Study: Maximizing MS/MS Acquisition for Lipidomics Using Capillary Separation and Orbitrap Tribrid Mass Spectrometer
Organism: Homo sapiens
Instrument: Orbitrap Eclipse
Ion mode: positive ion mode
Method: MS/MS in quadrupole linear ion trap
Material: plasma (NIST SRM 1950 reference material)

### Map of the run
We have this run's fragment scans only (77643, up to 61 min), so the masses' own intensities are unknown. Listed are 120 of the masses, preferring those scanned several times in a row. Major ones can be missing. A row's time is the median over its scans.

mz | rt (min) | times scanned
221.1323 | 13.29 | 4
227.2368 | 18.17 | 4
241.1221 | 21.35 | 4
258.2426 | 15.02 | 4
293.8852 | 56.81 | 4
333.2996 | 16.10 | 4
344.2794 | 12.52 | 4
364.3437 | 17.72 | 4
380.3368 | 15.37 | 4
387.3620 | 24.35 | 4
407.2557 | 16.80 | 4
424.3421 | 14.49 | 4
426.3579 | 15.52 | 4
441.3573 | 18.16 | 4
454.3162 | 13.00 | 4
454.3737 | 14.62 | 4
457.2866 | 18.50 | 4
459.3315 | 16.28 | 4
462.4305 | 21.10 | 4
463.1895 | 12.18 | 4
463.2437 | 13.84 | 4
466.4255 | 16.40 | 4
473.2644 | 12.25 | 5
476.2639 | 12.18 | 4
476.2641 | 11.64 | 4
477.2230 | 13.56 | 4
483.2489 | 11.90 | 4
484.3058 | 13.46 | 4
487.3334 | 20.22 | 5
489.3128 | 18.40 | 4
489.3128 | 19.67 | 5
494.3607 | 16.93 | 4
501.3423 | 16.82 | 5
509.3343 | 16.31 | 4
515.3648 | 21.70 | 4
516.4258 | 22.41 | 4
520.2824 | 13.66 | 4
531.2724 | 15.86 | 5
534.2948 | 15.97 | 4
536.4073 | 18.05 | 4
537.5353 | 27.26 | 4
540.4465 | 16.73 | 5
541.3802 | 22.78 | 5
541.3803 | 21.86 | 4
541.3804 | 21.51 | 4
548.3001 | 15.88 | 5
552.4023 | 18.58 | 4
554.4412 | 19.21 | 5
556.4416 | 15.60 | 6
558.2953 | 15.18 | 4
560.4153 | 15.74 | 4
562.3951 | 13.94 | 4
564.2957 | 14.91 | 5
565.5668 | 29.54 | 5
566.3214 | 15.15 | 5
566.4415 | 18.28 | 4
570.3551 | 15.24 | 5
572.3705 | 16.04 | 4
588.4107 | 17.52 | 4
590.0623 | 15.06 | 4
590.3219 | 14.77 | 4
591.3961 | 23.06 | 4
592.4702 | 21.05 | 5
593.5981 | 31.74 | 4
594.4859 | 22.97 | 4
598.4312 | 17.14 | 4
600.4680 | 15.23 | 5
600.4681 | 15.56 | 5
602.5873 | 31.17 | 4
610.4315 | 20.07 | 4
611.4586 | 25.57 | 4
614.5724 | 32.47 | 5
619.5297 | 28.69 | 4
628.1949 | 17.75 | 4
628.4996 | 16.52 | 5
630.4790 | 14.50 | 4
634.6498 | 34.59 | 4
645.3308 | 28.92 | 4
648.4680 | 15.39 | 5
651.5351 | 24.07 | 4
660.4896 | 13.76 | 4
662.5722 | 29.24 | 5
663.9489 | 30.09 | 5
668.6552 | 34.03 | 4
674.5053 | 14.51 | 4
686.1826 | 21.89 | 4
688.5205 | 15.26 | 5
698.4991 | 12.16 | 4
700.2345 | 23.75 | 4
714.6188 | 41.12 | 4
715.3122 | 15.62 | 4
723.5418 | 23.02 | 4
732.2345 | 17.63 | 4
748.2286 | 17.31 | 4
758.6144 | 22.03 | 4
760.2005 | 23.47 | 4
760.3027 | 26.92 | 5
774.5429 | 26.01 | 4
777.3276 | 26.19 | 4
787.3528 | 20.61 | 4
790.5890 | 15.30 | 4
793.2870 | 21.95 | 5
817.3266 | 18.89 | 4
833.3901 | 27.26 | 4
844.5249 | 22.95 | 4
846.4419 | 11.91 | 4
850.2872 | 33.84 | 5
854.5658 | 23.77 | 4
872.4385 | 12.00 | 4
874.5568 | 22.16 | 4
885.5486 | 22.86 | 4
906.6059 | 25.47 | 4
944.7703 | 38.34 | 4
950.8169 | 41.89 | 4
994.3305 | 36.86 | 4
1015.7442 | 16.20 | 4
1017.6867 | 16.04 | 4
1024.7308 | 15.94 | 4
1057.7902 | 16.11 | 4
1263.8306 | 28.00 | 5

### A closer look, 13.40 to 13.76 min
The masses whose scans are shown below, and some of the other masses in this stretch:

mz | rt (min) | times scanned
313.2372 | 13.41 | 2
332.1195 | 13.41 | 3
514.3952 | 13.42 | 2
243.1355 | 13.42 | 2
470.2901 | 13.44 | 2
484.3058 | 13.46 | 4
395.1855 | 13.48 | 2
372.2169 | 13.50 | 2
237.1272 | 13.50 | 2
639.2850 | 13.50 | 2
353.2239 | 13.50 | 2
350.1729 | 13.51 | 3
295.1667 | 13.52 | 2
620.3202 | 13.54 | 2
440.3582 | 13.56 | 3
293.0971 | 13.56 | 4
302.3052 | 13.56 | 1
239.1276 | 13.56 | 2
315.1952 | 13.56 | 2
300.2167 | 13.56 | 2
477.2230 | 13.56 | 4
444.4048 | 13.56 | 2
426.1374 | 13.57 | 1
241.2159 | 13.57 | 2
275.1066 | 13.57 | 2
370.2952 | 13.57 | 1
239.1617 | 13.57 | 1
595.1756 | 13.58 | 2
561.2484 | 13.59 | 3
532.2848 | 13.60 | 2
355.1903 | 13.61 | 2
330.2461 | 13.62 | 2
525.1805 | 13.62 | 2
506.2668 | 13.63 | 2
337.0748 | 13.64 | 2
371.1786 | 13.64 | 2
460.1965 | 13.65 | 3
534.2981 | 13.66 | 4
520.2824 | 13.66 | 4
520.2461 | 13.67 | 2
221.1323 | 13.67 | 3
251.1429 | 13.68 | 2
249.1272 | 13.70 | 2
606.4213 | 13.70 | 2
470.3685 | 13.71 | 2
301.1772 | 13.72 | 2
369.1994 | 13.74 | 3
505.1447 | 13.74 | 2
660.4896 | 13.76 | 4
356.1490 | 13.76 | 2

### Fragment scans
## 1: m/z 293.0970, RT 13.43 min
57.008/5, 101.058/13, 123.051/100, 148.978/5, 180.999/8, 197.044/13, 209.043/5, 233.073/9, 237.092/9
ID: Ion formula C19H14FO2+; adduct and structure open. This scan alone may not settle the call. Much of the strong signal is not assigned to this ion.

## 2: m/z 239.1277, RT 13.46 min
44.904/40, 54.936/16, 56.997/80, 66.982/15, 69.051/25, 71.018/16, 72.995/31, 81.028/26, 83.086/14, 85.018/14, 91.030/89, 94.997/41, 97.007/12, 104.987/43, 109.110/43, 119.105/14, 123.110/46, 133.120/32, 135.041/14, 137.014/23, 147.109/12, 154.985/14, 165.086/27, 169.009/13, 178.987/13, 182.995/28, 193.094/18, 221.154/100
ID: Ion formula probably C13H19O4+. This ion alone may not settle the call. Much of the strong signal is not assigned to this ion.

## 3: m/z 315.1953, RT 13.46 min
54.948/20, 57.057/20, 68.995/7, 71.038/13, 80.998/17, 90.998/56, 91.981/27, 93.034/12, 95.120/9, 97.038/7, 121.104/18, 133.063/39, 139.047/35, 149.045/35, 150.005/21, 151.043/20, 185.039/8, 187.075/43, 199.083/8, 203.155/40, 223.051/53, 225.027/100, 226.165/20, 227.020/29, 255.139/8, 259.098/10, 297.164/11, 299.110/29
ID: Ion formula probably C20H27O3+. Much of the strong signal is not assigned to this ion.

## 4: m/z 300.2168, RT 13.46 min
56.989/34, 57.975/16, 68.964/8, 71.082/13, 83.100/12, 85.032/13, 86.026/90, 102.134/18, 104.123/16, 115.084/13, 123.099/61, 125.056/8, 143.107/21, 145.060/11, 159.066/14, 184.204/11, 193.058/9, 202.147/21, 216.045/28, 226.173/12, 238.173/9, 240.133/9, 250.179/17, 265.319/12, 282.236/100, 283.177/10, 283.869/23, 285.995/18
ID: Ion formula probably C16H30NO4+. Much of the strong signal is not assigned to this ion.

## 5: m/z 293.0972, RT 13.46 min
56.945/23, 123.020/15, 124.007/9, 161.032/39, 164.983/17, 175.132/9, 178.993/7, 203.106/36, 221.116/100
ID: Ion formula C19H14FO2+; adduct and structure open. This scan alone may not settle the call. Much of the strong signal is not assigned to this ion.

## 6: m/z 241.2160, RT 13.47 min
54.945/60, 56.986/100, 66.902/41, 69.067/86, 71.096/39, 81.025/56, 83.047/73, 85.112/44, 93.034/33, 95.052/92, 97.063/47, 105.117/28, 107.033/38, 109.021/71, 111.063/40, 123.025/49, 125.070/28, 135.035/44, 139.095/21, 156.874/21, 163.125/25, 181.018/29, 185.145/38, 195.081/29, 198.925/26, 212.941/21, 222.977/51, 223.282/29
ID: Ion formula probably C15H29O2+. Much of the strong signal is not assigned to this ion.

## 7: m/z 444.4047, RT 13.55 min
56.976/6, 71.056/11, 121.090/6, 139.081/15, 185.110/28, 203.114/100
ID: Ion formula C26H54NO4+; adduct and structure open. This scan alone may not settle the call.

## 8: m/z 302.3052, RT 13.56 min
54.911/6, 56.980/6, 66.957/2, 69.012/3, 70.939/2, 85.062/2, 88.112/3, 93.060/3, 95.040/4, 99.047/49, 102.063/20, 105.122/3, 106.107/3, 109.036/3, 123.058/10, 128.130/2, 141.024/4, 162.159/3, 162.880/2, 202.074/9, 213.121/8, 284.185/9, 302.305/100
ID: Ion formula probably C18H40NO2+.

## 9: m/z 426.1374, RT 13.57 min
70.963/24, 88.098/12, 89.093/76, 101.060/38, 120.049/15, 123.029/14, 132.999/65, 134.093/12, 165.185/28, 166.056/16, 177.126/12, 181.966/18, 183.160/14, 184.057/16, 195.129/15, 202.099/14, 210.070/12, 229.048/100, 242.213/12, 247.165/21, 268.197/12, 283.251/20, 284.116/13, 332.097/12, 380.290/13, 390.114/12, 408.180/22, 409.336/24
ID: Losses from the precursor: 2 H2O to 390.114.

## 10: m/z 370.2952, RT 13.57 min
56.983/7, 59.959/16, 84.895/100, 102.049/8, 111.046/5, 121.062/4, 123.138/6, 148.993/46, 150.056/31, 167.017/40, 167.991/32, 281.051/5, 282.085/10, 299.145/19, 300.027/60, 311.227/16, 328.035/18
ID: Ion formula probably C21H40NO4+. Much of the strong signal is not assigned to this ion.

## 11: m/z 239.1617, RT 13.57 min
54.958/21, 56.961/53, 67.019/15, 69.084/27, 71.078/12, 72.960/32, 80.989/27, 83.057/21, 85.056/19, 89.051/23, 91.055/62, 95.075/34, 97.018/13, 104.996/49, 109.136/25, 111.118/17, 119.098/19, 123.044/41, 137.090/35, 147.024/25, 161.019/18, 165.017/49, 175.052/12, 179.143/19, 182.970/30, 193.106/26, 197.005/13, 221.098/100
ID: Unassigned.

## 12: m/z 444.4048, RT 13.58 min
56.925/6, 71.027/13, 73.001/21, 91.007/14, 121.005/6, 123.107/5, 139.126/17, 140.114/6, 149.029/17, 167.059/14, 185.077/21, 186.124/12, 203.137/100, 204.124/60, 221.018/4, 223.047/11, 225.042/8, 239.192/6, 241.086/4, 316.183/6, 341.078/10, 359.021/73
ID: Ion formula probably C26H54NO4+. Much of the strong signal is not assigned to this ion.

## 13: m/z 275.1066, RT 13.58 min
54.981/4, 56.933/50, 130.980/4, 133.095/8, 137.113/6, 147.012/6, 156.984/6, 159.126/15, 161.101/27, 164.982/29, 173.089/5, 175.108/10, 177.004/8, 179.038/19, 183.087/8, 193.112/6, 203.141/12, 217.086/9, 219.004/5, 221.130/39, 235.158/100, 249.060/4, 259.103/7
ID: Ion formula C19H15O2+; adduct and structure open. This scan alone may not settle the call. Much of the strong signal is not assigned to this ion.

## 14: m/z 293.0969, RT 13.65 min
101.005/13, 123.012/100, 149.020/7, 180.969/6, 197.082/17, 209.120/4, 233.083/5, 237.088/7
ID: Ion formula C19H14FO2+; adduct and structure open. This scan alone may not settle the call. Much of the strong signal is not assigned to this ion.

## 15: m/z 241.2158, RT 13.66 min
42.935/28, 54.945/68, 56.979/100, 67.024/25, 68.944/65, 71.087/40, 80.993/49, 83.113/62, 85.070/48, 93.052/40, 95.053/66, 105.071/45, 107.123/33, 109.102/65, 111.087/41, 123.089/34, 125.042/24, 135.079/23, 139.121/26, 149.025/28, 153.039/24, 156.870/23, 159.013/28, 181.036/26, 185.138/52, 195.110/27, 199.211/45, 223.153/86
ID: Not annotated.

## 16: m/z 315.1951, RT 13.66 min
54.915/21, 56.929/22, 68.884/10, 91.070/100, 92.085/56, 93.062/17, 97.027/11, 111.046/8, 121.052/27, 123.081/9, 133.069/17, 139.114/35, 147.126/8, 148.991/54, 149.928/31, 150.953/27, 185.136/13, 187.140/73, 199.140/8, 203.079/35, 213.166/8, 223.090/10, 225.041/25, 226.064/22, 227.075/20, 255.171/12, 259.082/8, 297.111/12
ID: Ion formula C20H27O3+; adduct and structure open. This scan alone may not settle the call. Much of the strong signal is not assigned to this ion.

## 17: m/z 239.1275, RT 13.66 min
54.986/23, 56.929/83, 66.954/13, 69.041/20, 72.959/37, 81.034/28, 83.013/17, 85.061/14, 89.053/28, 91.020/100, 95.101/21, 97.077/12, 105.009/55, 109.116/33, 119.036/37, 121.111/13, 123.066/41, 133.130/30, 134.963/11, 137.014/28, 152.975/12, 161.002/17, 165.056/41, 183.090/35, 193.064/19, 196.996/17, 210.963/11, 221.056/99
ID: Ion formula probably C13H19O4+. This ion alone may not settle the call. Much of the strong signal is not assigned to this ion.

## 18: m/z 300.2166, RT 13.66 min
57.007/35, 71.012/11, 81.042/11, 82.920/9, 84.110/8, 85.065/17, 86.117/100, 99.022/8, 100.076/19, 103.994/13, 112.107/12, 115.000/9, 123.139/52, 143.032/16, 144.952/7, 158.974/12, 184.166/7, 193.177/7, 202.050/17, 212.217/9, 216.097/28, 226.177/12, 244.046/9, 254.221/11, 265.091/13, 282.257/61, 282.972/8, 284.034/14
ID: No annotation.

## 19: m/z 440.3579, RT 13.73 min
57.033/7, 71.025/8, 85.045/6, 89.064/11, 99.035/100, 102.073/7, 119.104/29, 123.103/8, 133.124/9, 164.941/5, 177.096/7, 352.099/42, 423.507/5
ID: Ion formula C22H50NO7+; adduct and structure open. This scan alone may not settle the call. Much of the strong signal is not assigned to this ion.

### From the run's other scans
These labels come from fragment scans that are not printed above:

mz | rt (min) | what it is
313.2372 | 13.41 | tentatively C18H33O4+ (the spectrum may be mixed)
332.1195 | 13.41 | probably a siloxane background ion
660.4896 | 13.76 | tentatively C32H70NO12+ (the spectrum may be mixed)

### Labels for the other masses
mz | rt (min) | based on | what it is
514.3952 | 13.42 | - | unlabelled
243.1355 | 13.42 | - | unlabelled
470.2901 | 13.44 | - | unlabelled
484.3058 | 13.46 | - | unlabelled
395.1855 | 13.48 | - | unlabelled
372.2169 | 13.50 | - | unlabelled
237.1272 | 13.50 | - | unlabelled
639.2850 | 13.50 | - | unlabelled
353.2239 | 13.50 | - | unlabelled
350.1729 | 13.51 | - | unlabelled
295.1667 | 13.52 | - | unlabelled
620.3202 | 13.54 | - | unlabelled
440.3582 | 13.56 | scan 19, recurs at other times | probably C22H50NO7+ (the spectrum may be mixed) (perhaps background, or a peak's tail)
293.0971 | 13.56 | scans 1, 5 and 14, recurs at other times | probably C19H14FO2+ (the spectrum may be mixed) (perhaps background, or a peak's tail)
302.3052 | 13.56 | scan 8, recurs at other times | tentatively C18H40NO2+ (perhaps background, or a peak's tail)
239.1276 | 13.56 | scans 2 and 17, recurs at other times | tentatively C13H19O4+ (the spectrum may be mixed) (perhaps background, or a peak's tail)
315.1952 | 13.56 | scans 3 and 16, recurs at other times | tentatively C20H27O3+ (the spectrum may be mixed) (perhaps background, or a peak's tail)
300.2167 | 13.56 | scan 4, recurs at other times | tentatively C16H30NO4+ (the spectrum may be mixed) (perhaps background, or a peak's tail)
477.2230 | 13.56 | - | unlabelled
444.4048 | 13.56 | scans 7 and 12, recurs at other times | probably C26H54NO4+ (perhaps background, or a peak's tail)
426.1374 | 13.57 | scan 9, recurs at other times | unlabelled (perhaps background, or a peak's tail)
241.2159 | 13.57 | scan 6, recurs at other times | tentatively C15H29O2+ (the spectrum may be mixed) (perhaps background, or a peak's tail)
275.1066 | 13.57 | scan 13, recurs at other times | probably C19H15O2+ (the spectrum may be mixed) (perhaps background, or a peak's tail)
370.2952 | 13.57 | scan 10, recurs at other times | tentatively C21H40NO4+ (the spectrum may be mixed) (perhaps background, or a peak's tail)
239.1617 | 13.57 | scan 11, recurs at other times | unlabelled (perhaps background, or a peak's tail)
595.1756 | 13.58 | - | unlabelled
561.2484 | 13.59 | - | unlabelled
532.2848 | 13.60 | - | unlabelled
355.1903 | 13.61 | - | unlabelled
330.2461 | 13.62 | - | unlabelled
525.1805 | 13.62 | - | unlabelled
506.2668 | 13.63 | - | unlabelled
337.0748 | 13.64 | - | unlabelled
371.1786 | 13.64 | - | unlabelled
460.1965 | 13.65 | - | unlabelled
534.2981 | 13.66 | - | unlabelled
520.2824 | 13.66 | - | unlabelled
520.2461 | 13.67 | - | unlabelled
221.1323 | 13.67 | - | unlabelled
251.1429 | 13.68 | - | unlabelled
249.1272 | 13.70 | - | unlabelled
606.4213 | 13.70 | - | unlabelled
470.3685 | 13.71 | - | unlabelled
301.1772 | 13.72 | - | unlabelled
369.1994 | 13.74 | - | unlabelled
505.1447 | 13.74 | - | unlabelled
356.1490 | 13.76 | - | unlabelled